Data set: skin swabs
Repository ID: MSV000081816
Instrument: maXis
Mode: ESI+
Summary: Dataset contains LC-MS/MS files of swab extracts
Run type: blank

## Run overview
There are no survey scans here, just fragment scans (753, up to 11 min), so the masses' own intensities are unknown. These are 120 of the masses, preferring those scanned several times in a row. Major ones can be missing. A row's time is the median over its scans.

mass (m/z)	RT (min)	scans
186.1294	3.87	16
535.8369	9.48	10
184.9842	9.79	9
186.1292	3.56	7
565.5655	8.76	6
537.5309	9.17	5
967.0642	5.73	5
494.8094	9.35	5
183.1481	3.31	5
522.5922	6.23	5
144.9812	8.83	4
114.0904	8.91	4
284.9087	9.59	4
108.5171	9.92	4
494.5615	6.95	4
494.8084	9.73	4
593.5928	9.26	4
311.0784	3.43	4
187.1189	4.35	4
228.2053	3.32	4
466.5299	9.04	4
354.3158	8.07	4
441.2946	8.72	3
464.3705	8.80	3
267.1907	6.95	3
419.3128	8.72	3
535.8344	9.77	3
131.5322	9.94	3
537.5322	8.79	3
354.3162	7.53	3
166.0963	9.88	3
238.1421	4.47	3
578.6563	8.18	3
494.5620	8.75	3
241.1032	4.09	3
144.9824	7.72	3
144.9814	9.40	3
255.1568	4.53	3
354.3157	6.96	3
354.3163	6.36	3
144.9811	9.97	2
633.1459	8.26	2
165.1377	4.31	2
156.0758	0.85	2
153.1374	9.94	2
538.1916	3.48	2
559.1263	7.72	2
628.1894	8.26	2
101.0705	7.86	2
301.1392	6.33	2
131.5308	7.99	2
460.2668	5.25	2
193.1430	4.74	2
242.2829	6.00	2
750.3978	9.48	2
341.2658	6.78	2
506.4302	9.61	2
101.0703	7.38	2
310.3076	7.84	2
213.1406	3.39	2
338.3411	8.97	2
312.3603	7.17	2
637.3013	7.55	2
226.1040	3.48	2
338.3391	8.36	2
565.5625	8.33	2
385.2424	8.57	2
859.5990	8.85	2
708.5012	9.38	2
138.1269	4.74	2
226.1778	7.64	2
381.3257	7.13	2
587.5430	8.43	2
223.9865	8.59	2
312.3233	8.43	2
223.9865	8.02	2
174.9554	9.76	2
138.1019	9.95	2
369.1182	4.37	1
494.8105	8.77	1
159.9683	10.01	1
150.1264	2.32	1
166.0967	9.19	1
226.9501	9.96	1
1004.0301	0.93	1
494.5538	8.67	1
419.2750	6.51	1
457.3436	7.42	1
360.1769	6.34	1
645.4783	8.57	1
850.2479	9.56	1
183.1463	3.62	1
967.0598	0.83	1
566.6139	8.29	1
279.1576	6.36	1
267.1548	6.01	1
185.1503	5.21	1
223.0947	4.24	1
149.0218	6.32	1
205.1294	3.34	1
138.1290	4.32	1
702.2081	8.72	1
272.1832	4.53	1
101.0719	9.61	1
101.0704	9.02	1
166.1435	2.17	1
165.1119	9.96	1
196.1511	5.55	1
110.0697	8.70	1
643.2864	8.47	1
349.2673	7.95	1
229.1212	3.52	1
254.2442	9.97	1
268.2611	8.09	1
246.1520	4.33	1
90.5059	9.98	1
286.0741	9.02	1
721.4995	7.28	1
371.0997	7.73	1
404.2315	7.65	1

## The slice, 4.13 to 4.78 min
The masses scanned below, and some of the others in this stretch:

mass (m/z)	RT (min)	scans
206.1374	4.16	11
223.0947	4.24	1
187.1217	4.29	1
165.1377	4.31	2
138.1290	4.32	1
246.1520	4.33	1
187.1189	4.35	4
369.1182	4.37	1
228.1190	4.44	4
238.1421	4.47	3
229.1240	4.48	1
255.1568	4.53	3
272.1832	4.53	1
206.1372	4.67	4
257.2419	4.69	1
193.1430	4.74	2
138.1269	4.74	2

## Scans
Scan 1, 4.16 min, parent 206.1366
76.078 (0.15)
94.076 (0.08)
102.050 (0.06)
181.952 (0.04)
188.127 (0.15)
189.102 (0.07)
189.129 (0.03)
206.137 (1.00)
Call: Tentatively Dexpanthenol, CC(C)(CO)C(O)C(=O)NCCCO (C9H19NO4, [M+H]+).

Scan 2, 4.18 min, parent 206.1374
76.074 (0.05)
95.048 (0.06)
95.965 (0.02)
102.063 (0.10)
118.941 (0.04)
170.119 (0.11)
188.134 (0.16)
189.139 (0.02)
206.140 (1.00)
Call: The ion is C9H20NO4+. A better scan would help confirm this.

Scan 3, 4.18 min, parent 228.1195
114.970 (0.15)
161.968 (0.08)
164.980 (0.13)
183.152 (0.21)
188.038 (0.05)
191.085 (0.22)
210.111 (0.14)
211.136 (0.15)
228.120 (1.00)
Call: The ion is C9H19NNaO4+. This ion alone may not settle the call.

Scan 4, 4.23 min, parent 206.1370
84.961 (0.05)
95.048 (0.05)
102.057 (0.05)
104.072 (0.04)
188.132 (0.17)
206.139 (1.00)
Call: Likely formula C9H19NO4 ([M+H]+, ion C9H20NO4+).

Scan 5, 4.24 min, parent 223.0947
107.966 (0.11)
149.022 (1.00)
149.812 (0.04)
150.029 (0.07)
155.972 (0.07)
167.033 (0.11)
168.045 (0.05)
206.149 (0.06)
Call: Tentative composition C12H15O4+.
Possible structures for C12H14O4 [M+H]+ (probability): Diethyl phthalate, CCOC(=O)c1ccccc1C(=O)OCC: 34%; not listed: 66%
Assigned peaks: m/z 149.022 C8H5O3+ loss of C4H10O; m/z 167.033 C8H7O4+ loss of C4H8

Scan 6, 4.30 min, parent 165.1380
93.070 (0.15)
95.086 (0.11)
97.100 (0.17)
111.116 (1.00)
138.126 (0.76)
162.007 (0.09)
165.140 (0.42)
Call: Likely formula C10H16N2 ([M+H]+, ion C10H17N2+).
Possible structures for C10H16N2 [M+H]+ (probability): 2,5-diisocyano-2,4-dimethylhexane, [C-]#[N+]C(C)C(C)CC(C)(C)[N+]#[C-]: 8%; 2,5-diisocyano-2,5-dimethylhexane, [C-]#[N+]C(C)(C)CCC(C)(C)[N+]#[C-]: 5%; not listed: 87%
Assigned peaks: m/z 93.070 C7H9+ loss of C3H8N2; m/z 95.086 C7H11+ loss of C3H6N2; m/z 97.100 C7H13+ loss of C3H4N2; m/z 111.116 C8H15+ loss of C2H2N2; m/z 138.126 C9H16N+ loss of HCN; m/z 165.140 C10H17N2+ precursor

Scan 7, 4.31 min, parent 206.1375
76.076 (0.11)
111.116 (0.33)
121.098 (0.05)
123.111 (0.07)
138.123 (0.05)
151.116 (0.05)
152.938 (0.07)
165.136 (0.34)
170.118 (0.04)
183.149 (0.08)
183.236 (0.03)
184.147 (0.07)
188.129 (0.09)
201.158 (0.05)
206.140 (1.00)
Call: Tentative composition C9H20NO4+. A better scan would help confirm this.

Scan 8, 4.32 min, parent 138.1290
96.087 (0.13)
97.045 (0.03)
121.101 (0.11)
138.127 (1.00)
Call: The ion is C9H16N+. May be an in-source fragment.

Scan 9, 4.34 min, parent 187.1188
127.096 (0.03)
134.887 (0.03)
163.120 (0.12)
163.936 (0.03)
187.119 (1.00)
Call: Elutes with scan 6, and together they fit one molecule, C10H16N2, as [M+H]+ there and [M+Na]+ here. That would make the ion C10H16N2Na+.

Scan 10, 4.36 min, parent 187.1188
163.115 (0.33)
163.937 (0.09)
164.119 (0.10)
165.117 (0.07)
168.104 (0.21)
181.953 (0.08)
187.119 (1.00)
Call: Appears at about the same time as scan 6, and together they fit one molecule, C10H16N2, as [M+H]+ there and [M+Na]+ here. That would make the ion C10H16N2Na+.

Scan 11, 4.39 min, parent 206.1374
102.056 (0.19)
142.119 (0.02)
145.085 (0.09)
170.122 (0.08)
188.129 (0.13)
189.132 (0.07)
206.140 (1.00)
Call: Tentatively Dexpanthenol, CC(C)(CO)C(O)C(=O)NCCCO or a related isomer (C9H19NO4, [M+H]+).
Possible structures for C9H19NO4 [M+H]+ (probability): Dexpanthenol, CC(C)(CO)C(O)C(=O)NCCCO: 16%; not listed: 84%
Assigned peaks: m/z 102.056 C4H8NO2+ loss of C5H12O2; m/z 145.085 C7H13O3+ loss of C2H7NO; m/z 188.129 C9H18NO3+ loss of H2O; m/z 206.140 C9H20NO4+ precursor

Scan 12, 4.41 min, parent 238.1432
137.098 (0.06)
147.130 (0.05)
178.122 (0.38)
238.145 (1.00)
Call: Likely formula C13H19NO3 ([M+H]+, ion C13H20NO3+). A better scan would help confirm this.
Assigned peaks: m/z 137.098 C9H13O+ loss of C4H7NO2; m/z 178.122 C11H16NO+ loss of C2H4O2; m/z 238.145 C13H20NO3+ precursor

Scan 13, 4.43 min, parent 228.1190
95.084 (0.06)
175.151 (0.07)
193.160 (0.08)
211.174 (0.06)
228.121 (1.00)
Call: Tentative composition C9H19NNaO4+. This ion alone may not settle the call.

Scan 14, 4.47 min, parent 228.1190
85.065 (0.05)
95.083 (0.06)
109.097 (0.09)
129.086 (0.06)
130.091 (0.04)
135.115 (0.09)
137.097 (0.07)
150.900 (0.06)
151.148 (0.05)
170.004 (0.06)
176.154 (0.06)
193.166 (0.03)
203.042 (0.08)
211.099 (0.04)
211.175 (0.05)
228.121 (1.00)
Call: Tentative composition C9H19NNaO4+. This ion alone may not settle the call.

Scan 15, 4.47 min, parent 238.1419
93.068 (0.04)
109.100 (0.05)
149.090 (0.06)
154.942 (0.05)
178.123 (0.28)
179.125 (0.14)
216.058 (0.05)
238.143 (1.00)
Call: Likely formula C13H19NO3 ([M+H]+, ion C13H20NO3+). A better scan would help confirm this.
Assigned peaks: m/z 93.068 C7H9+ loss of C6H11NO3; m/z 109.100 C8H13+ loss of C5H7NO3; m/z 178.123 C11H16NO+ loss of C2H4O2; m/z 238.143 C13H20NO3+ precursor

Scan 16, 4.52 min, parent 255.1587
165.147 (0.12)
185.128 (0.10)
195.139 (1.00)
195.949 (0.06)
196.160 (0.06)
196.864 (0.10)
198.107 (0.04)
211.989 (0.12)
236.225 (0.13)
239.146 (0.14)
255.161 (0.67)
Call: Likely formula C14H22O4 ([M+H]+, ion C14H23O4+). A better scan would help confirm this.
Assigned peaks: m/z 195.139 C12H19O2+ loss of C2H4O2; m/z 255.161 C14H23O4+ precursor

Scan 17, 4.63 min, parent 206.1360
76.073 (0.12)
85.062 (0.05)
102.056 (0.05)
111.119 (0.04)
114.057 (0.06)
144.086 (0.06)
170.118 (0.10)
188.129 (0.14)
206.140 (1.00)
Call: The ion is C9H20NO4+. A better scan would help confirm this.

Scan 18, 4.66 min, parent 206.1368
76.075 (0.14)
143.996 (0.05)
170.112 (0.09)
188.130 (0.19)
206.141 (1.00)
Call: Tentatively Dexpanthenol, CC(C)(CO)C(O)C(=O)NCCCO (C9H19NO4, [M+H]+).
Possible structures for C9H19NO4 [M+H]+ (probability): Dexpanthenol, CC(C)(CO)C(O)C(=O)NCCCO: 59%; CC(O)CNC(=O)C(O)C(C)(C)CO (in silico): 4%; not listed: 37%
Assigned peaks: m/z 76.075 C3H10NO+ loss of C6H10O3; m/z 188.130 C9H18NO3+ loss of H2O; m/z 206.141 C9H20NO4+ precursor

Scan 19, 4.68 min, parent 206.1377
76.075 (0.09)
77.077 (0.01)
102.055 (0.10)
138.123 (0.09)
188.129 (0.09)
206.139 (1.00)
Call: Tentatively Dexpanthenol, CC(C)(CO)C(O)C(=O)NCCCO (C9H19NO4, [M+H]+). Class: Fatty Acyls.
Possible structures for C9H19NO4 [M+H]+ (probability): Dexpanthenol, CC(C)(CO)C(O)C(=O)NCCCO: 62%; not listed: 38%
Assigned peaks: m/z 76.075 C3H10NO+ loss of C6H10O3; m/z 102.055 C4H8NO2+ loss of C5H12O2; m/z 188.129 C9H18NO3+ loss of H2O; m/z 206.139 C9H20NO4+ precursor

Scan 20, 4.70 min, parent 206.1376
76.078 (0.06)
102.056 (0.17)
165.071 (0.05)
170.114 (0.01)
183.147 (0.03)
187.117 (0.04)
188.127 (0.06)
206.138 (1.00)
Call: Tentatively Dexpanthenol, CC(C)(CO)C(O)C(=O)NCCCO (C9H19NO4, [M+H]+). Class: Fatty Acyls. A better scan would help confirm this.
Possible structures for C9H19NO4 [M+H]+ (probability): Dexpanthenol, CC(C)(CO)C(O)C(=O)NCCCO: 57%; not listed: 43%
Assigned peaks: m/z 102.056 C4H8NO2+ loss of C5H12O2; m/z 188.127 C9H18NO3+ loss of H2O; m/z 206.138 C9H20NO4+ precursor

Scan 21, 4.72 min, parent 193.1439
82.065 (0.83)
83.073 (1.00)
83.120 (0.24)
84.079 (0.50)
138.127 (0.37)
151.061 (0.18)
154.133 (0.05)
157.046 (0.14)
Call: Candidate ion formulas, none certain: C10H17N4+, score 0.57. The first would be C10H16N4 as [M+H]+. If C10H17N4+: fragment formulas: 154.133 C8H16N3+, 138.127 C9H16N+, 84.079 C5H10N+, 82.065 C5H8N+.

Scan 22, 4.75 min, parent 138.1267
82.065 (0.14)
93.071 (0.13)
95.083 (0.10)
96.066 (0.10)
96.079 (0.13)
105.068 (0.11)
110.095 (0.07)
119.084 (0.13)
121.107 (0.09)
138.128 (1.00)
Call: Likely formula C9H15N ([M+H]+, ion C9H16N+).

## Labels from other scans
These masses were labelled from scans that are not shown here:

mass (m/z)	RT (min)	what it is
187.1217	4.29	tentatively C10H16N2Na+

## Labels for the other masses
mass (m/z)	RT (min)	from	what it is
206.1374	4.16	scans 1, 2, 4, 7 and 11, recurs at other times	tentatively Dexpanthenol, C9H19NO4 [M+H]+ (perhaps background, or a peak's tail)
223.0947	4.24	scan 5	tentatively C12H15O4+
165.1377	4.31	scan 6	probably C10H16N2 [M+H]+
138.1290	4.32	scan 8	probably C9H16N+
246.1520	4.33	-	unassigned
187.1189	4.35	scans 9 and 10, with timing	probably [M+Na]+ of the molecule that gives 165.1377 (C10H16N2)
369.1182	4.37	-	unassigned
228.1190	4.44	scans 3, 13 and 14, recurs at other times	probably C9H19NNaO4+ (perhaps background, or a peak's tail)
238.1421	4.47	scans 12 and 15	probably C13H19NO3 [M+H]+
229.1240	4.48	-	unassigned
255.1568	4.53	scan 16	probably C14H22O4 [M+H]+
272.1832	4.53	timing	probably [M+NH4]+ of the molecule that gives 255.1568 (C14H22O4)
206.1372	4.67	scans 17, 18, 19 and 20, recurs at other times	tentatively Dexpanthenol, C9H19NO4 [M+H]+ (perhaps background, or a peak's tail)
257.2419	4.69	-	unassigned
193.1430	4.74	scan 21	unassigned
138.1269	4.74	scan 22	probably C9H15N [M+H]+

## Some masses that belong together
- At 4.31 min, 2 masses probably come from one molecule, C10H16N2: 165.1377 [M+H]+ and 187.1189 [M+Na]+.
- At 4.53 min, 2 masses probably come from one molecule, C14H22O4: 255.1568 [M+H]+ and 272.1832 [M+NH4]+.